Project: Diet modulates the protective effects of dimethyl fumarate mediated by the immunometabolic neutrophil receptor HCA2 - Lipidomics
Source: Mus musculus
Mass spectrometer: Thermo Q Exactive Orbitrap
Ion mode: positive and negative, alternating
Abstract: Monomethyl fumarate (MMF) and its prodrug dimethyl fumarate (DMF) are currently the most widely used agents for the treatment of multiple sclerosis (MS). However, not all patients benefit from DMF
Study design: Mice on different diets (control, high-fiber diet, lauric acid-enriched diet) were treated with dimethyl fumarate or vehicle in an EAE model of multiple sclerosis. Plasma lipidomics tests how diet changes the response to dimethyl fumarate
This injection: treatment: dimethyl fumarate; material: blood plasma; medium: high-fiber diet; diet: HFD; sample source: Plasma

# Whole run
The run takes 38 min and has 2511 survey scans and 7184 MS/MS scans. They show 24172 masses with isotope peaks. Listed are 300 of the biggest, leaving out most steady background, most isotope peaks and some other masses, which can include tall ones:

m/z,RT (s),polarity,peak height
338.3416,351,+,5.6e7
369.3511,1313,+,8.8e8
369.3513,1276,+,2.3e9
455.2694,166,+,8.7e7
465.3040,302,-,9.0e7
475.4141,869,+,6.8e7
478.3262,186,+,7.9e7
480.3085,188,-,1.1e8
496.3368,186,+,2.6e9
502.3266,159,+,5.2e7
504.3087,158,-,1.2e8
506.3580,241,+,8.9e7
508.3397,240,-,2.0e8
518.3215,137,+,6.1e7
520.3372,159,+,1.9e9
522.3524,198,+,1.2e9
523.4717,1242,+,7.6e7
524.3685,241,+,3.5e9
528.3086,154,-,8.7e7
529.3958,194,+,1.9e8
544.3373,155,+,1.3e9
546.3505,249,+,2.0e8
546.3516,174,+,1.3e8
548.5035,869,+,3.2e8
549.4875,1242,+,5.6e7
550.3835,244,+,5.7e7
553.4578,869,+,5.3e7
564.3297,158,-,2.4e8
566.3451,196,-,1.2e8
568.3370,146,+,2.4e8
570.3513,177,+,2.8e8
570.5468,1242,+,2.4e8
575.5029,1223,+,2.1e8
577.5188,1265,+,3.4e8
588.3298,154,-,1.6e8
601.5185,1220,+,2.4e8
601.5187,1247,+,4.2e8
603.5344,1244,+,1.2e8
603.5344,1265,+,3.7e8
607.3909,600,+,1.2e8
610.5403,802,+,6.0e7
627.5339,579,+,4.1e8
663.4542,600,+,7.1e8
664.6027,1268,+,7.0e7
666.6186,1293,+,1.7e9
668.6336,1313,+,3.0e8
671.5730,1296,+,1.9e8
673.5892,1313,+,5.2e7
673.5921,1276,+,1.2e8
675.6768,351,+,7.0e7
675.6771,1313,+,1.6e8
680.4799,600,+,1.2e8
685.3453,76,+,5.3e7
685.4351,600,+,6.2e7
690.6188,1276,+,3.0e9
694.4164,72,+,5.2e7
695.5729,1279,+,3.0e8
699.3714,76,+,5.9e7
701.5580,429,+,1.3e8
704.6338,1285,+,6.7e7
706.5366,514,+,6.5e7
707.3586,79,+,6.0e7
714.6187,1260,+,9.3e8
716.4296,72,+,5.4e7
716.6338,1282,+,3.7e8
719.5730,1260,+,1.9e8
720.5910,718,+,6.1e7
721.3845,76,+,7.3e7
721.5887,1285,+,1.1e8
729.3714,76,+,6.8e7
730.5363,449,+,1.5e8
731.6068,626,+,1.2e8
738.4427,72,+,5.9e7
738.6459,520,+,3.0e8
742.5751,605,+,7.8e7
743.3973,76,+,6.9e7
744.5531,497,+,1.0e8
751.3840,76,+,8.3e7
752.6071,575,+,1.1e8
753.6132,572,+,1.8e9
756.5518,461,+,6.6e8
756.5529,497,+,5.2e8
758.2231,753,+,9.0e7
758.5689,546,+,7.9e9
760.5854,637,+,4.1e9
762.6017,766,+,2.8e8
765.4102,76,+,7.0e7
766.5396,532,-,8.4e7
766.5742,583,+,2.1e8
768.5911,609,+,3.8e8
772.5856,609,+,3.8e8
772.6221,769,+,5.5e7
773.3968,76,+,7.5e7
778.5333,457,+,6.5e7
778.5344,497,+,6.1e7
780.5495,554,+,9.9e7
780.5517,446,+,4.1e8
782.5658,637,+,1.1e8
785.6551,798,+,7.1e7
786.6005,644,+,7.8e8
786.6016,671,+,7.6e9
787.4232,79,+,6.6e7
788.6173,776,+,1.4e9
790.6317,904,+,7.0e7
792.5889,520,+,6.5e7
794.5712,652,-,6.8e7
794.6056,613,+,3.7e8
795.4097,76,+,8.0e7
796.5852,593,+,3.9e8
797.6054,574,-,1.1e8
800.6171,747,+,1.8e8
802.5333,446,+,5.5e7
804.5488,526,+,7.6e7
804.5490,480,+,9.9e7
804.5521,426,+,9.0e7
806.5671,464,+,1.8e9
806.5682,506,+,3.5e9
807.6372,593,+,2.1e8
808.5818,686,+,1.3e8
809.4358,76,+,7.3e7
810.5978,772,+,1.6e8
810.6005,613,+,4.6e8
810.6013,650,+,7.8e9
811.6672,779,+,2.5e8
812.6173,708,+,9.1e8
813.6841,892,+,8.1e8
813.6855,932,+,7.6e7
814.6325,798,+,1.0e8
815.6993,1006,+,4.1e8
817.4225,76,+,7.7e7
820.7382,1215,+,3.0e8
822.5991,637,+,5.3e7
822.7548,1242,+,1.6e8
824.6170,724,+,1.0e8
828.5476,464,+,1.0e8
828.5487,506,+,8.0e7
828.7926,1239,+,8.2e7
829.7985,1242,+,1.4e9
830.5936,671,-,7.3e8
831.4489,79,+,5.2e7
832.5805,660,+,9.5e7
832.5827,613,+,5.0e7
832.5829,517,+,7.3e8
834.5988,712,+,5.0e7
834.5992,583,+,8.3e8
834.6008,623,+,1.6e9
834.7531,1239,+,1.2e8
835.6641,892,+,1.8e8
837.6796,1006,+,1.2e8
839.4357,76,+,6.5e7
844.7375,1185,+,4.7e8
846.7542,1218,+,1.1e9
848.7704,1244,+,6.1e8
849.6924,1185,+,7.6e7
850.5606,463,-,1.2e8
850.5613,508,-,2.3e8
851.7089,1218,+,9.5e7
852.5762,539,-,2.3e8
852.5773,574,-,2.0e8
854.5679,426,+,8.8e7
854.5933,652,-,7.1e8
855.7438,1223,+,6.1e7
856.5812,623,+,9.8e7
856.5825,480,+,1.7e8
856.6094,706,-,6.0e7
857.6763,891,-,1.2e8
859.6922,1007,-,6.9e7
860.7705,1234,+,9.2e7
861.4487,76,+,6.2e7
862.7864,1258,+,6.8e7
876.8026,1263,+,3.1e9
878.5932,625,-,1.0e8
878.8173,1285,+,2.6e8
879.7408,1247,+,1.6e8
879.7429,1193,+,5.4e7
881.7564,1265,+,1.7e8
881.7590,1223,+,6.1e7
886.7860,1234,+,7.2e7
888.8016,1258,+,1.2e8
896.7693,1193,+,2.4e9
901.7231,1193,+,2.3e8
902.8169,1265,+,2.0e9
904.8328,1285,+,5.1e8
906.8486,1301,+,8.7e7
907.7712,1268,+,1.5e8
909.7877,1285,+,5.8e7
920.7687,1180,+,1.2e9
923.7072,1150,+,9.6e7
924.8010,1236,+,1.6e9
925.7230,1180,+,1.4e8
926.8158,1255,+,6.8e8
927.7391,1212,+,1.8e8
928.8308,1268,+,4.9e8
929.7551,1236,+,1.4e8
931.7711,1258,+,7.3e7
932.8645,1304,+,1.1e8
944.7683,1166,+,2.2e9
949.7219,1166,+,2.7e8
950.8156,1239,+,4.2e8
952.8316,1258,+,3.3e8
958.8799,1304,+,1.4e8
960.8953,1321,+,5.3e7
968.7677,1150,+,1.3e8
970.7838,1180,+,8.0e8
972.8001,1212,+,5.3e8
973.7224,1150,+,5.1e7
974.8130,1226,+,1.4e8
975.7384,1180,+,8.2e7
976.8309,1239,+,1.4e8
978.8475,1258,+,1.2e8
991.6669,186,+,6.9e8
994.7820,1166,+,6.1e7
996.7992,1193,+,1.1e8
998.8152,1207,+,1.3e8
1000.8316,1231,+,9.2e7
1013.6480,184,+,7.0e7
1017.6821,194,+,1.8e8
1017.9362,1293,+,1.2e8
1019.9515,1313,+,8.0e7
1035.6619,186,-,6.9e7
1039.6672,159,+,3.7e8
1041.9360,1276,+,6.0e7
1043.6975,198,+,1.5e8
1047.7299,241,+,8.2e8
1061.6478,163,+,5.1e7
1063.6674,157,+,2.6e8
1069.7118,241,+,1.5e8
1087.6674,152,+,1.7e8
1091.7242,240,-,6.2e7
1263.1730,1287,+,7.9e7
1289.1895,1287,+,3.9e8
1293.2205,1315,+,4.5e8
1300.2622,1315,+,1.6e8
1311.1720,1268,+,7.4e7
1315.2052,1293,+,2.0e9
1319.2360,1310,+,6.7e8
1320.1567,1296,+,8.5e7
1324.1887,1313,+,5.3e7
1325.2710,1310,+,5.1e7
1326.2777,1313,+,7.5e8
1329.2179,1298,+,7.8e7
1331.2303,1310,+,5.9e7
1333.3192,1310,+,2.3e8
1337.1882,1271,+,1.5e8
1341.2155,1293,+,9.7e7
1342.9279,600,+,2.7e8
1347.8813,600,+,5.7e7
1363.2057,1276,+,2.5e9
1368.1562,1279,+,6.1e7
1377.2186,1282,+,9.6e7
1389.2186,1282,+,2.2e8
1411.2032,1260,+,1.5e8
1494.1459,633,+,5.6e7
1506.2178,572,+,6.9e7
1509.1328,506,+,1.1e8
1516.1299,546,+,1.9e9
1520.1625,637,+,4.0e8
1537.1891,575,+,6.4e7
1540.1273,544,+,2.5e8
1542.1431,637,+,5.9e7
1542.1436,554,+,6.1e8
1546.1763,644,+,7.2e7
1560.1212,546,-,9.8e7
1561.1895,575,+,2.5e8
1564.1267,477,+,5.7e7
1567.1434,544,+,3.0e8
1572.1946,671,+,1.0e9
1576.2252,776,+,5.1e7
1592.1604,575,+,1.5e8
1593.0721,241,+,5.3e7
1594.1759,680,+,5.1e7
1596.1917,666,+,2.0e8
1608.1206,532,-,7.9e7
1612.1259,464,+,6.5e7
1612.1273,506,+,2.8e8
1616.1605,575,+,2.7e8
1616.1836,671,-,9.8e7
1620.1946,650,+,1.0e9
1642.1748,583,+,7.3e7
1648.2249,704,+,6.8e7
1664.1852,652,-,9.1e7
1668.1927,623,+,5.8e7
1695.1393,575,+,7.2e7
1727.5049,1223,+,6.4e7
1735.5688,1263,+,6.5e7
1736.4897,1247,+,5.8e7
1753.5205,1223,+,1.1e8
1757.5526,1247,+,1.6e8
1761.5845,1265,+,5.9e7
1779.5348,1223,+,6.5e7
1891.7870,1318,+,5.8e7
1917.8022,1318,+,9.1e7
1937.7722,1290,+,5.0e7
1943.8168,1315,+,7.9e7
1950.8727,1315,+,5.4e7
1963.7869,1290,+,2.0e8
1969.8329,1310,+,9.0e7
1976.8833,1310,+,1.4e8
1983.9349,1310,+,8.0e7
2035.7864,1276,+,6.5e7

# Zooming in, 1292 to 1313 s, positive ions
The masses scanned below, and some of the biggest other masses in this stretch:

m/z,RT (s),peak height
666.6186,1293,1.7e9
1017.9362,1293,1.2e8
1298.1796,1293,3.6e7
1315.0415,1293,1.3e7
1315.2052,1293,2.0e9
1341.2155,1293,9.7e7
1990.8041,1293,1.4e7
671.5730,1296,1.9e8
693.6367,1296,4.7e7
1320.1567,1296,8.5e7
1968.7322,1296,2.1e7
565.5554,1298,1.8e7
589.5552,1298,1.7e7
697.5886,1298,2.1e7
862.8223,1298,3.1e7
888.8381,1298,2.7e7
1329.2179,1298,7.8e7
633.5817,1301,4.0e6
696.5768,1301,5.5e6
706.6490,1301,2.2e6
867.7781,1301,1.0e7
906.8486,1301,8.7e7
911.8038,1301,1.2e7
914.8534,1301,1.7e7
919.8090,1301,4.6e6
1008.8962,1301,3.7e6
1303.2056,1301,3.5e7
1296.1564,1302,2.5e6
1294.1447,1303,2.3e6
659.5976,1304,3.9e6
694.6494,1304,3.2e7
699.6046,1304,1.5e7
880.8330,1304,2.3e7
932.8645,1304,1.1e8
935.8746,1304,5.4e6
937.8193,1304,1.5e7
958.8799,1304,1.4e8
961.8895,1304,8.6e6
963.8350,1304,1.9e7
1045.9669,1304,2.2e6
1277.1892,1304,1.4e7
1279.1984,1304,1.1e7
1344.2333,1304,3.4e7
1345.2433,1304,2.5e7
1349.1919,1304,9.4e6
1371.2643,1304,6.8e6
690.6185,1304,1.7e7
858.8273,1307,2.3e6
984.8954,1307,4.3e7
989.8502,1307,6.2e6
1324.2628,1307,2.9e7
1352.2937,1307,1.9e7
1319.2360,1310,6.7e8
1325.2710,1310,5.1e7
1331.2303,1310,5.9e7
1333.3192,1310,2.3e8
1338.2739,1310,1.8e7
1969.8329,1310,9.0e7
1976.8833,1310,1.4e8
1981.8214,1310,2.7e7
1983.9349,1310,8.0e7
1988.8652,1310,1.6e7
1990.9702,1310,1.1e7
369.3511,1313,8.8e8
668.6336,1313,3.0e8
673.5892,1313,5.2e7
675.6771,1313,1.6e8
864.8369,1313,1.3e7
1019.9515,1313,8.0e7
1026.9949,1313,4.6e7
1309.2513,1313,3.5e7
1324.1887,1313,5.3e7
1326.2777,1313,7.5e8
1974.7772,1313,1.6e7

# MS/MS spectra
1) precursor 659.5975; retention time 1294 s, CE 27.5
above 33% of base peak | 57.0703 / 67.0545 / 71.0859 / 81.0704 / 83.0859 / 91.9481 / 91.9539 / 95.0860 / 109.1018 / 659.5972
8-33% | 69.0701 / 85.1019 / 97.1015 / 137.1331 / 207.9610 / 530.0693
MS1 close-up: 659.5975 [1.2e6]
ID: Likely formula C43H80O5 ([M+H-H2O]+, ion C43H79O4+). (p = 0.86). Likely class: Glycerolipids.
Peaks: 57.0703: C4H9+; 67.0545: C5H7+; 69.0701: C5H9+; 71.0859: C5H11+; 81.0704: C6H9+; 83.0859: C6H11+; 85.1019: C6H13+; 95.0860: C7H11+; 97.1015: C7H13+; 109.1018: C8H13+; 137.1331: C10H17+; 659.5972: C43H79O4+ precursor

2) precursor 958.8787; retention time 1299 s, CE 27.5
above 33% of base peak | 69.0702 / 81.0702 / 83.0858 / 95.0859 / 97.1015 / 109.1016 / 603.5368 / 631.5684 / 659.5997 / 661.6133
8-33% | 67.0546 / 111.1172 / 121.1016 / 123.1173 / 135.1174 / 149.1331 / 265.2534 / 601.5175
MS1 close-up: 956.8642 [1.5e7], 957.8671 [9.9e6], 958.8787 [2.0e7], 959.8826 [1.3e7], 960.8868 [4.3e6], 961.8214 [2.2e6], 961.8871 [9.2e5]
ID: Level 3: TG 58:3 | C61H112O6 | [M+NH4]+.
Peaks: 67.0546: C5H7+; 69.0702: C5H9+; 81.0702: C6H9+; 83.0858: C6H11+; 95.0859: C7H11+; 97.1015: C7H13+; 109.1016: C8H13+; 111.1172: C8H15+; 121.1016: C9H13+; 123.1173: C9H15+; 135.1174: C10H15+; 149.1331: C11H17+; 265.2534: C18H33O+; 601.5175: C39H69O4+; 603.5368: C39H71O4+; 631.5684: C41H75O4+; 659.5997: C43H79O4+; 661.6133: C43H81O4+

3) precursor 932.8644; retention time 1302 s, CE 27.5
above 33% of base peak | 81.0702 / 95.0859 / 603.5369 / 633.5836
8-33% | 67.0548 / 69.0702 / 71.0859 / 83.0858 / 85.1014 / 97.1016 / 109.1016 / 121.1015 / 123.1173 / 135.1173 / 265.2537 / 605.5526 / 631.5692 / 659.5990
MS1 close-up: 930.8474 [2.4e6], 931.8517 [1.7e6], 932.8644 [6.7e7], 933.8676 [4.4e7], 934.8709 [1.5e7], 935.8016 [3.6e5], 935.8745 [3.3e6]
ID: Lipid: TG 56:2 (C59H110O6, [M+NH4]+).
Peaks: 67.0548: C5H7+; 69.0702: C5H9+; 71.0859: C5H11+; 81.0702: C6H9+; 83.0858: C6H11+; 85.1014: C6H13+; 95.0859: C7H11+; 97.1016: C7H13+; 109.1016: C8H13+; 121.1015: C9H13+; 123.1173: C9H15+; 135.1173: C10H15+; 265.2537: C18H33O+; 603.5369: C39H71O4+; 605.5526: C39H73O4+; 631.5692: C41H75O4+; 633.5836: C41H77O4+; 659.5990: C43H79O4+

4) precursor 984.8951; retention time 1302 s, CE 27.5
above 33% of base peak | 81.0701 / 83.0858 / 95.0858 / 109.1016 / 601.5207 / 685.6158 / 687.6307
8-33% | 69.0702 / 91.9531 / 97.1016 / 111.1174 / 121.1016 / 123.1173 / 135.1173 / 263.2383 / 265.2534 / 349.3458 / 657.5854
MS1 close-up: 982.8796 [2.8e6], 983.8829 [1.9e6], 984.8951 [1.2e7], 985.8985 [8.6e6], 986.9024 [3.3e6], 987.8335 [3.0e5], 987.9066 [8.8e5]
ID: triacylglycerol; TG 60:4; C63H114O6; [M+NH4]+.
Peaks: 69.0702: C5H9+; 81.0701: C6H9+; 83.0858: C6H11+; 95.0858: C7H11+; 97.1016: C7H13+; 109.1016: C8H13+; 111.1174: C8H15+; 121.1016: C9H13+; 123.1173: C9H15+; 135.1173: C10H15+; 263.2383: C18H31O+; 265.2534: C18H33O+; 349.3458: C24H45O+; 601.5207: C39H69O4+; 657.5854: C43H77O4+; 685.6158: C45H81O4+; 687.6307: C45H83O4+

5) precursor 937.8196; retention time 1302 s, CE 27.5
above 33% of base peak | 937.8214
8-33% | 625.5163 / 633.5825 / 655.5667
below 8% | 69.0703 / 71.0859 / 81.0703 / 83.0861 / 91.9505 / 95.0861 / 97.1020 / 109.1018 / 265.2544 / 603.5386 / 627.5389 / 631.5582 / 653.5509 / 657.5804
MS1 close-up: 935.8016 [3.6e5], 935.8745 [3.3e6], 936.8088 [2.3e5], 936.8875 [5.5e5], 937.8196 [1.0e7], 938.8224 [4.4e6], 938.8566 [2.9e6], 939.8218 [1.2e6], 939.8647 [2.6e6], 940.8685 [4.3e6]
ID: Elutes with scan 3, and the two masses fit one molecule, C59H110O6, as [M+NH4]+ there and [M+Na]+ here. That would make the ion C59H110NaO6+.
Peaks: 69.0703: C5H9+; 71.0859: C5H11+; 81.0703: C6H9+; 83.0861: C6H11+; 95.0861: C7H11+; 97.1020: C7H13+; 109.1018: C8H13+; 265.2544: C18H33O+; 625.5163: C39H70NaO4+; 653.5509: C41H74NaO4+; 937.8214: C59H110NaO6+ precursor

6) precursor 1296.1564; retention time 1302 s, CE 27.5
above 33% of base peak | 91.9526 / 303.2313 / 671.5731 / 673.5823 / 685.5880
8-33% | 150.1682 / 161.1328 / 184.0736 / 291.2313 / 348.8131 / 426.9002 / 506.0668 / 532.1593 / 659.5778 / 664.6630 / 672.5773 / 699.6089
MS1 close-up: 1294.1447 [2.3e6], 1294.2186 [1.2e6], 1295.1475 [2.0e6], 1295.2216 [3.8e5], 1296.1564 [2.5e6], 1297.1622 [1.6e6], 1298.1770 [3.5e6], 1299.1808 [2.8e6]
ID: Ion formula probably C88H152NaO4+. This ion alone may not settle the call. Much of the strong signal is not assigned to this ion.

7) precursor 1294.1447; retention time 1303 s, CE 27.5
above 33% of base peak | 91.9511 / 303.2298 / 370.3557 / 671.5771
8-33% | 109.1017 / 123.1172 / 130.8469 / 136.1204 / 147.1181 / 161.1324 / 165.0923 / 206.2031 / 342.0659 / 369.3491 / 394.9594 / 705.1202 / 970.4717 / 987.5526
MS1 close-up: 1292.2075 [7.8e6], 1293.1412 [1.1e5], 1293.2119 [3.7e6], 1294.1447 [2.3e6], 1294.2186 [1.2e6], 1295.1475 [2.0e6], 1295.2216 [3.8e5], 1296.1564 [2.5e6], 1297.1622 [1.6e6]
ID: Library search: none. No formula scored well. Small ions: 147.1181 C11H15+, 123.1172 C9H15+, 109.1017 C8H13+.

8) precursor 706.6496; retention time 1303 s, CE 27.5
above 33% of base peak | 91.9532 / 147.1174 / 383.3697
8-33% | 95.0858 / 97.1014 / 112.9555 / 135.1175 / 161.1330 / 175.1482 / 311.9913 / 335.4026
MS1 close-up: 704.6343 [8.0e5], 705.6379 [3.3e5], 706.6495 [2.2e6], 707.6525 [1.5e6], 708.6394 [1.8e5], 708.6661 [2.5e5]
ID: Likely formula C48H80O2 ([M+NH4]+, ion C48H84NO2+). (p = 0.92). Likely class: Steroids and steroid derivatives.
Peaks: 95.0858: C7H11+; 97.1014: C7H13+; 135.1175: C10H15+; 147.1174: C11H15+; 161.1330: C12H17+; 175.1482: C13H19+; 383.3697: C28H47+

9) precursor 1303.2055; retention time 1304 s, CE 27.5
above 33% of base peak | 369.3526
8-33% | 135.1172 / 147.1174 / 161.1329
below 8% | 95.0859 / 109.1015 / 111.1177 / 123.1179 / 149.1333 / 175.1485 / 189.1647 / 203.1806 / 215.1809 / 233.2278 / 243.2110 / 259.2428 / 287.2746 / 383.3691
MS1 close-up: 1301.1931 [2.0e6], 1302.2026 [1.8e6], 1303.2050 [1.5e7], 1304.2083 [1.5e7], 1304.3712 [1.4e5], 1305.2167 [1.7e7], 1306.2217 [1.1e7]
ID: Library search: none. No formula scored well. Small ions: 161.1329 C12H17+, 149.1333 C11H17+, 147.1174 C11H15+, 135.1172 C10H15+, 109.1015 C8H13+, 95.0859 C7H11+.

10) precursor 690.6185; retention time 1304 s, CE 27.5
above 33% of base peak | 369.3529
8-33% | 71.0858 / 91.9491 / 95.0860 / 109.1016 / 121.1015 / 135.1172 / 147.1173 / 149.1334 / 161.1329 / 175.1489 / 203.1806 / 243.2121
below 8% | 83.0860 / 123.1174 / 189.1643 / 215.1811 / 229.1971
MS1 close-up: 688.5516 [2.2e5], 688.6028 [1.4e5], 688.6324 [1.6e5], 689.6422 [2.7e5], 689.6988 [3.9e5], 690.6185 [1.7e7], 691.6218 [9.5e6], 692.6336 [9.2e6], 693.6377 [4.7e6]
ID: [M+NH4]+ of CE 20:4, C47H76O2. (p = 0.91).
Peaks: 71.0858: C5H11+; 83.0860: C6H11+; 95.0860: C7H11+; 109.1016: C8H13+; 121.1015: C9H13+; 123.1174: C9H15+; 135.1172: C10H15+; 147.1173: C11H15+; 149.1334: C11H17+; 161.1329: C12H17+; 175.1489: C13H19+; 189.1643: C14H21+; 203.1806: C15H23+; 215.1811: C16H23+; 229.1971: C17H25+; 243.2121: C18H27+; 369.3529: C27H45+

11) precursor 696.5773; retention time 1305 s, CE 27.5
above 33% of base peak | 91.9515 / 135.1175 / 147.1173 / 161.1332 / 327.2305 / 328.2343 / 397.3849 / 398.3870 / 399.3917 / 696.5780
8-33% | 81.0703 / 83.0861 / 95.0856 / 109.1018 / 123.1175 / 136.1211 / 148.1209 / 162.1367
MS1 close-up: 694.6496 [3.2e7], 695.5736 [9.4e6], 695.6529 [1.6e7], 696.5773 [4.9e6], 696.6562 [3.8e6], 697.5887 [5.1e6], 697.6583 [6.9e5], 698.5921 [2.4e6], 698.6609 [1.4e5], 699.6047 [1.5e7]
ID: Likely SE 29:2/18:3, CCC=CCC=CCC=CCCCCCCCC(=O)OC1CCC2(C)C(=CCC3C2CCC2(C)C(C(C)C=CC(CC)C(C)C)CCC32)C1 or a close isomer (C47H76O2, [M+Na]+). What was isolated is the M+1 isotope of that ion. (p = 0.74)

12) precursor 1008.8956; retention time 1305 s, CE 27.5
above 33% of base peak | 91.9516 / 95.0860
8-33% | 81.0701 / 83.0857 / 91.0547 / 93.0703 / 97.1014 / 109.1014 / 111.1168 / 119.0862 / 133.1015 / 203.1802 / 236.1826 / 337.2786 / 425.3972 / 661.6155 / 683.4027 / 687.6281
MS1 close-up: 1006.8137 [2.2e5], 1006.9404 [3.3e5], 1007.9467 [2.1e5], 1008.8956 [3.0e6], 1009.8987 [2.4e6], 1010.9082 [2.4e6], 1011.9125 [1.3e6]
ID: Composition C65H118NO6+; not identified further. (p = 0.95). Likely class: Glycerolipids. A better scan would help confirm this.
Peaks: 81.0701: C6H9+; 83.0857: C6H11+; 91.0547: C7H7+; 93.0703: C7H9+; 95.0860: C7H11+; 97.1014: C7H13+; 109.1014: C8H13+; 111.1168: C8H15+; 119.0862: C9H11+; 133.1015: C10H13+; 203.1802: C15H23+; 337.2786: C24H35N+•; 425.3972: C27H53O3+; 661.6155: C43H81O4+; 687.6281: C45H83O4+

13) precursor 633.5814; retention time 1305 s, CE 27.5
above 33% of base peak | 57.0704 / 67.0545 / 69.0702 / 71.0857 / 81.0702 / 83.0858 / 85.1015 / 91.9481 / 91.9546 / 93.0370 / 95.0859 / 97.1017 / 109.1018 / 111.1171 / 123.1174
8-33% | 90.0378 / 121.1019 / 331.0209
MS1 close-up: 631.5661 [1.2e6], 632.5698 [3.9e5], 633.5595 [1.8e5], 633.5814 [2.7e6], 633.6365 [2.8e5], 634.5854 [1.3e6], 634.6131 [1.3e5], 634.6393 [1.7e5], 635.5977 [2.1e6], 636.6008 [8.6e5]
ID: Appears at about the same time as scan 3, whose fragments include this mass, so it may be a piece formed before the scan. Going by this scan only: Ion formula probably C41H77O4+.
Peaks: 57.0704: C4H9+; 67.0545: C5H7+; 69.0702: C5H9+; 71.0857: C5H11+; 81.0702: C6H9+; 83.0858: C6H11+; 85.1015: C6H13+; 95.0859: C7H11+; 97.1017: C7H13+; 109.1018: C8H13+; 111.1171: C8H15+; 121.1019: C9H13+; 123.1174: C9H15+

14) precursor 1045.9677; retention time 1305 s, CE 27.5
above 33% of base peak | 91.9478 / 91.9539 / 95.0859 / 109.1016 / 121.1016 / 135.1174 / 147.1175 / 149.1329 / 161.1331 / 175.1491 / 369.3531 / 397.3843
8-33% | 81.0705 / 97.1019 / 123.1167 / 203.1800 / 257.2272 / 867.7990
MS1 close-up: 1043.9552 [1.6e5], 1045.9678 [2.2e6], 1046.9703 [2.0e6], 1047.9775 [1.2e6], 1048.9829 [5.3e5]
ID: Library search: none. No formula scored well. Small ions: 161.1331 C12H17+, 149.1329 C11H17+, 147.1175 C11H15+, 135.1174 C10H15+, 121.1016 C9H13+, 109.1016 C8H13+, 97.1019 C7H13+, 95.0859 C7H11+, 81.0705 C6H9+.

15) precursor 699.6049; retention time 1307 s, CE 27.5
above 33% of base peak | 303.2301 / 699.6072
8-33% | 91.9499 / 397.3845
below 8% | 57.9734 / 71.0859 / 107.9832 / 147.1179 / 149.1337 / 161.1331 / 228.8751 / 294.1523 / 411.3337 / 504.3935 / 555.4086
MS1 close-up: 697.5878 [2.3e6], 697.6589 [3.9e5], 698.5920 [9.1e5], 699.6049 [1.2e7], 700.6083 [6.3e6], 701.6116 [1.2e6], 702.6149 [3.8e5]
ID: Likely SE 29:1/18:2, CCCCCC=CCC=CCCCCCCCC(=O)OC1CCC2(C)C(=CCC3C2CCC2(C)C(C(C)CCC(CC)C(C)C)CCC32)C1 or a close isomer (C47H80O2, [M+Na]+). (p = 0.76). Likely class: Steroids and steroid derivatives.
Peaks: 71.0859: C5H11+; 147.1179: C11H15+; 161.1331: C12H17+; 303.2301: C18H32NaO2+; 699.6072: C47H80NaO2+ precursor

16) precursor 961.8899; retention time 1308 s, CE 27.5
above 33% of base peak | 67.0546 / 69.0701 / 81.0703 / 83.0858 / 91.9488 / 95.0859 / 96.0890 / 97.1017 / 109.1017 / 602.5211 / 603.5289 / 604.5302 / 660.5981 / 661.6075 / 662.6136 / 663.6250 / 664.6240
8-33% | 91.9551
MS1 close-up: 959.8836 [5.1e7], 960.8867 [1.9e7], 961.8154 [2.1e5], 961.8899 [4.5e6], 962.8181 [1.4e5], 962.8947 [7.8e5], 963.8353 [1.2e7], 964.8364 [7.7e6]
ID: Ion formula probably C60H117N2O6+. This ion alone may not settle the call. (p = 0.70).
Peaks: 67.0546: C5H7+; 69.0701: C5H9+; 81.0703: C6H9+; 83.0858: C6H11+; 95.0859: C7H11+; 97.1017: C7H13+; 109.1017: C8H13+; 603.5289: C34H71N2O6+; 604.5302: C38H70NO4+; 660.5981: C42H78NO4+; 661.6075: C38H81N2O6+; 662.6136: C42H80NO4+; 664.6240: C42H82NO4+

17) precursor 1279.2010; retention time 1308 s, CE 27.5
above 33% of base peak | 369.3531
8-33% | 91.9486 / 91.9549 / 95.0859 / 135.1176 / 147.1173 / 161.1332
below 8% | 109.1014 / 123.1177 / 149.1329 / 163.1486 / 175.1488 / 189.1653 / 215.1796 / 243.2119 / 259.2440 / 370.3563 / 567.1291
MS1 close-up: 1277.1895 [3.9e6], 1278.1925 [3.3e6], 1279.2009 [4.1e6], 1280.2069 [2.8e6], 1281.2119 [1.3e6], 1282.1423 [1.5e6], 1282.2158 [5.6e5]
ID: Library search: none. No formula scored well. Small ions: 161.1332 C12H17+, 149.1329 C11H17+, 147.1173 C11H15+, 135.1176 C10H15+, 123.1177 C9H15+, 109.1014 C8H13+, 95.0859 C7H11+.

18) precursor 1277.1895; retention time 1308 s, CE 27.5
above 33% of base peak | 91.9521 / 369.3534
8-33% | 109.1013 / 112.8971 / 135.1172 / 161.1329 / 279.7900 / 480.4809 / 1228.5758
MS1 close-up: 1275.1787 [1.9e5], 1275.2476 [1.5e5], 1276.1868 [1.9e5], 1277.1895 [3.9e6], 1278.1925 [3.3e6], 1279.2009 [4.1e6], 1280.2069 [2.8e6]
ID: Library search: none. No formula scored well. Small ions: 161.1329 C12H17+, 135.1172 C10H15+, 109.1013 C8H13+.

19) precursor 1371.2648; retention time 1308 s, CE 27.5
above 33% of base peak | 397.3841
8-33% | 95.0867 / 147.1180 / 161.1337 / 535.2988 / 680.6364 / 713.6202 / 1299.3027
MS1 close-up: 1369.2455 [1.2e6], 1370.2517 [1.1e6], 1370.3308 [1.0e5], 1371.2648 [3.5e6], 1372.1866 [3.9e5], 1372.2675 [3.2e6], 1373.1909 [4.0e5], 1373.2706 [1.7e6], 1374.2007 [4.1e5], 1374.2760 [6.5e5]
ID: Likely SE 29:1/18:2, CCCCCC=CCC=CCCCCCCCC(=O)OC1CCC2(C)C(=CCC3C2CCC2(C)C(C(C)CCC(CC)C(C)C)CCC32)C1 or a close isomer (C47H80O2, [2M+NH4]+). (p = 0.88). Likely class: Steroids and steroid derivatives. This ion alone may not settle the call.
Peaks: 95.0867: C7H11+; 147.1180: C11H15+; 161.1337: C12H17+; 397.3841: C29H49+

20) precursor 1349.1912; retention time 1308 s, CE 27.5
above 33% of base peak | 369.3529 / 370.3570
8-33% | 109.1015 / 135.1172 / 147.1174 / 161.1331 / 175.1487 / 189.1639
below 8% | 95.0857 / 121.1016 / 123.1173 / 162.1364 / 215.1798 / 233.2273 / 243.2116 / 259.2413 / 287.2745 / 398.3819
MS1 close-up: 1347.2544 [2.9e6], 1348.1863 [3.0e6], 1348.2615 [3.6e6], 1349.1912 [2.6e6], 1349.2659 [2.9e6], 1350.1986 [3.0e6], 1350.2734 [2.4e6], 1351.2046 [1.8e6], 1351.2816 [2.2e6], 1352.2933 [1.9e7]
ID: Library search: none. No formula scored well. Small ions: 161.1331 C12H17+, 147.1174 C11H15+, 135.1172 C10H15+, 123.1173 C9H15+, 121.1016 C9H13+, 109.1015 C8H13+, 95.0857 C7H11+. The spectrum may be mixed.

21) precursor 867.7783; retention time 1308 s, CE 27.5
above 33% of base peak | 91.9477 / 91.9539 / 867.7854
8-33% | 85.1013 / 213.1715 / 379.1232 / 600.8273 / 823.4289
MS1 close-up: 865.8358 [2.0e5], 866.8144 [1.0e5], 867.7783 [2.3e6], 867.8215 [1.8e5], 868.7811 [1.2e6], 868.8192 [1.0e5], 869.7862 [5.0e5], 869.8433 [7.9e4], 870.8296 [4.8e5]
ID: Ion formula probably C55H104NaO5+. This ion alone may not settle the call. Much of the strong signal is not assigned to this ion.

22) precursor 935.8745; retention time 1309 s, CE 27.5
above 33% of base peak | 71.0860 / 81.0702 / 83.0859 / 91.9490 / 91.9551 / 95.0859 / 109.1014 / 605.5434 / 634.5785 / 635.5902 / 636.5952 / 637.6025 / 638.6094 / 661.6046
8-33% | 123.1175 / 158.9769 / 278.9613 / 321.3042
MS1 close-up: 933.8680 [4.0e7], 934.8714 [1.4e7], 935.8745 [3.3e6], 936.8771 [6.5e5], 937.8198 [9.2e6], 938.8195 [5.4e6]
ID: Composition C58H115N2O6+; not identified further. This ion alone may not settle the call. (p = 0.98).
Peaks: 71.0860: C5H11+; 81.0702: C6H9+; 83.0859: C6H11+; 95.0859: C7H11+; 109.1014: C8H13+; 123.1175: C9H15+; 605.5434: C38H71NO4+•; 634.5785: C40H76NO4+; 636.5952: C40H78NO4+; 638.6094: C40H80NO4+; 661.6046: C42H79NO4+•

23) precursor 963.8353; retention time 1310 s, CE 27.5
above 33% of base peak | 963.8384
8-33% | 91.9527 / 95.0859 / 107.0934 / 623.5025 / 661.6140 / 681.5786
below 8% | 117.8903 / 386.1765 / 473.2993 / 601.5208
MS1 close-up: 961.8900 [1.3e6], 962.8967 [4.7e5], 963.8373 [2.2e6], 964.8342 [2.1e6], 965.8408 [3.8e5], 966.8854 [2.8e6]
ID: Comes out with scan 2, and the two masses fit one molecule, C61H112O6, as [M+NH4]+ there and [M+Na]+ here. That would make the ion C61H112NaO6+.

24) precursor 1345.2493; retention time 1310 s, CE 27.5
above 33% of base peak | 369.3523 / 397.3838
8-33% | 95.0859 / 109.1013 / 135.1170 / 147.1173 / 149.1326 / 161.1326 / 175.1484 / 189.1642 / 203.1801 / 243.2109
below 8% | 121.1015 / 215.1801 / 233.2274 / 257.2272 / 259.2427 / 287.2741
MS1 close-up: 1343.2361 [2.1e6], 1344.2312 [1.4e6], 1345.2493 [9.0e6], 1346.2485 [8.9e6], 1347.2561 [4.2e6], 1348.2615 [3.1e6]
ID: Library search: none. No formula scored well. Small ions: 161.1326 C12H17+, 149.1326 C11H17+, 147.1173 C11H15+, 135.1170 C10H15+, 121.1015 C9H13+, 109.1013 C8H13+, 95.0859 C7H11+.

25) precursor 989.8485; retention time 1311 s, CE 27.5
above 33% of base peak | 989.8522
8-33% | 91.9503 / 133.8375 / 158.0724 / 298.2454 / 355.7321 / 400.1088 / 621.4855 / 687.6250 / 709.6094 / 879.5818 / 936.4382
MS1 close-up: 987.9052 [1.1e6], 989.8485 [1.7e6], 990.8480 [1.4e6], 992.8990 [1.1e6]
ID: Appears at about the same time as scan 4, and together they fit one molecule, C63H114O6, as [M+NH4]+ there and [M+Na]+ here. The ion is then C63H114NaO6+.

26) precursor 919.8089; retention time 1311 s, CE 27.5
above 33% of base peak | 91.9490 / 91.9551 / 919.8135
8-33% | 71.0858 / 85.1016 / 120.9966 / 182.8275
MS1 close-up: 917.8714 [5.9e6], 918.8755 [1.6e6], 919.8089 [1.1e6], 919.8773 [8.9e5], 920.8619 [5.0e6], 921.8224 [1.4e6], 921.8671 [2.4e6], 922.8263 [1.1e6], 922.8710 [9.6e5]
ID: Composition C59H108NaO5+; not identified further. This ion alone may not settle the call. Much of the strong signal is not assigned to this ion.

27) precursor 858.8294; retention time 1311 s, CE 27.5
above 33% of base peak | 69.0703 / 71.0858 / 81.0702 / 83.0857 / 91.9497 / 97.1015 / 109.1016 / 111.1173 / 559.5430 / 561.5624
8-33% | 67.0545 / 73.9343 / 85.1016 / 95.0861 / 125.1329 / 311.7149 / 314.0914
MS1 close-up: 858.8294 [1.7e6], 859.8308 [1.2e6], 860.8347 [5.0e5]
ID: Ion formula probably C56H108NO4+. This ion alone may not settle the call. (p = 0.70).
Peaks: 67.0545: C5H7+; 69.0703: C5H9+; 71.0858: C5H11+; 81.0702: C6H9+; 83.0857: C6H11+; 85.1016: C6H13+; 95.0861: C7H11+; 97.1015: C7H13+; 109.1016: C8H13+; 111.1173: C8H15+; 125.1329: C9H17+; 559.5430: C38H71O2+; 561.5624: C38H73O2+

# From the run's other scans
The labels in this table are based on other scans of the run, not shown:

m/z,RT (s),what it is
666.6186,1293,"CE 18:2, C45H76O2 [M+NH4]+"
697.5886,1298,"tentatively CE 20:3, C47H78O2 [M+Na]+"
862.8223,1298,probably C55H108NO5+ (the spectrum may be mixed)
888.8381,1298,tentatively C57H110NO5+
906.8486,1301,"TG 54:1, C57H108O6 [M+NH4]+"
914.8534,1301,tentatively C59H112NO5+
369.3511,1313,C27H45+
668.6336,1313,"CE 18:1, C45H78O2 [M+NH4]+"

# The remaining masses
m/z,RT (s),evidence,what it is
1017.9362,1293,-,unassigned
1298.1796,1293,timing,probably [2M+H]+ of the molecule that gives 666.6186 (CE 18:2)
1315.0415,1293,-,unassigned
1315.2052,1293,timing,probably [2M+NH4]+ of the molecule that gives 666.6186 (CE 18:2)
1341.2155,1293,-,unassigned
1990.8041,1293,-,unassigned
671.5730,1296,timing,probably [M+Na]+ of the molecule that gives 666.6186 (CE 18:2)
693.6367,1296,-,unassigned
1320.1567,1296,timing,probably [2M+Na]+ of the molecule that gives 666.6186 (CE 18:2)
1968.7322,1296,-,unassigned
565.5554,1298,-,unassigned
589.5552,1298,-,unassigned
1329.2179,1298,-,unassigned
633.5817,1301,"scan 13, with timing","C41H77O4+, probably an in-source fragment of the molecule that gives 932.8645 (TG 56:2)"
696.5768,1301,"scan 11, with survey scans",probably an isotope peak of 695.5734
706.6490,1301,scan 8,probably C48H80O2 [M+NH4]+
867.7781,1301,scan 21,tentatively C55H104NaO5+ (the spectrum may be mixed)
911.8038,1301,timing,probably [M+Na]+ of the molecule that gives 906.8486 (TG 54:1)
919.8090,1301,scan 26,probably C59H108NaO5+ (the spectrum may be mixed)
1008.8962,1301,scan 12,probably C65H118NO6+
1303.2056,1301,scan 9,unassigned
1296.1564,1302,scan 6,tentatively C88H152NaO4+ (the spectrum may be mixed)
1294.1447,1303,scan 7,unassigned
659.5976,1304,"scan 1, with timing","C43H79O4+, probably an in-source fragment of the molecule that gives 958.8799 (TG 58:3)"
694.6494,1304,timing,probably [M+NH4]+ of the molecule that gives 699.6046 (likely SE 29:1/18:2 or an isomer)
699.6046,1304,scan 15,"likely SE 29:1/18:2 or an isomer, C47H80O2 [M+Na]+"
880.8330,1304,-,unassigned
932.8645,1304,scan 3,"TG 56:2, C59H110O6 [M+NH4]+"
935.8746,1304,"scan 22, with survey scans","probably an isotope peak of 932.8645, and not the ion that its scan alone suggests"
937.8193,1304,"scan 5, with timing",probably [M+Na]+ of the molecule that gives 932.8645 (TG 56:2)
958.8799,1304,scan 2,"TG 58:3, C61H112O6 [M+NH4]+"
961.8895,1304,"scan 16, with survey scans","probably an isotope peak of 958.8799, and not the ion that its scan alone suggests"
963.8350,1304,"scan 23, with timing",probably [M+Na]+ of the molecule that gives 958.8799 (TG 58:3)
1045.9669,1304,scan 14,unassigned
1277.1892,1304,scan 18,unassigned
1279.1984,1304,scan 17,unassigned
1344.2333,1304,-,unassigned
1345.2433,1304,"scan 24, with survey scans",probably an isotope peak of 1344.2333
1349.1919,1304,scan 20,unassigned
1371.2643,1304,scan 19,"likely SE 29:1/18:2 or an isomer, C47H80O2 [2M+NH4]+"
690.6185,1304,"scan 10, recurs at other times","CE 20:4, C47H76O2 [M+NH4]+ (perhaps background, or a peak's tail)"
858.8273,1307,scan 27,tentatively C56H108NO4+
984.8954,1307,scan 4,"TG 60:4, C63H114O6 [M+NH4]+"
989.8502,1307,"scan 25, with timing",probably [M+Na]+ of the molecule that gives 984.8954 (TG 60:4)
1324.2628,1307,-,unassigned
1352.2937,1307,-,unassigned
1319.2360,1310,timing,probably [2M+NH4]+ of the molecule that gives 668.6336 (CE 18:1)
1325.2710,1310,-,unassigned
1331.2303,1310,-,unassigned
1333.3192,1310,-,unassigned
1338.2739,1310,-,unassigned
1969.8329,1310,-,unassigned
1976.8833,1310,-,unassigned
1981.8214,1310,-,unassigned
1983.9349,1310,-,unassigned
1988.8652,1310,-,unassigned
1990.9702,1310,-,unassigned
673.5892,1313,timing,probably [M+Na]+ of the molecule that gives 668.6336 (CE 18:1)
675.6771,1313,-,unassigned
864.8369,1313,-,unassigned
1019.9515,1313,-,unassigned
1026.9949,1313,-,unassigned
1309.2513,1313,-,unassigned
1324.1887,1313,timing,probably [2M+Na]+ of the molecule that gives 668.6336 (CE 18:1)
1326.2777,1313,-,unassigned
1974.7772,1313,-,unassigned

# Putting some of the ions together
- At 1293 s, 5 masses probably come from one molecule, CE 18:2 (C45H76O2): 666.6186 [M+NH4]+, 671.5730 [M+Na]+, 1298.1796 [2M+H]+, 1320.1567 [2M+Na]+ and 1315.2052 [2M+NH4]+.
- At 1301 s, 2 masses probably come from one molecule, TG 54:1 (C57H108O6): 906.8486 [M+NH4]+ and 911.8038 [M+Na]+.
- At 1304 s, 3 masses probably come from one molecule, TG 58:3 (C61H112O6): 958.8799 [M+NH4]+, 963.8350 [M+Na]+ and 659.5976 fragment.
- At 1304 s, 3 masses probably come from one molecule, TG 56:2 (C59H110O6): 932.8645 [M+NH4]+, 937.8193 [M+Na]+ and 633.5817 fragment.
- At 1304 s, 2 masses probably come from one molecule, likely SE 29:1/18:2 or an isomer (C47H80O2): 699.6046 [M+Na]+ and 694.6494 [M+NH4]+.
- At 1307 s, 2 masses probably come from one molecule, TG 60:4 (C63H114O6): 984.8954 [M+NH4]+ and 989.8502 [M+Na]+.
- At 1313 s, 4 masses probably come from one molecule, CE 18:1 (C45H78O2): 668.6336 [M+NH4]+, 673.5892 [M+Na]+, 1324.1887 [2M+Na]+ and 1319.2360 [2M+NH4]+.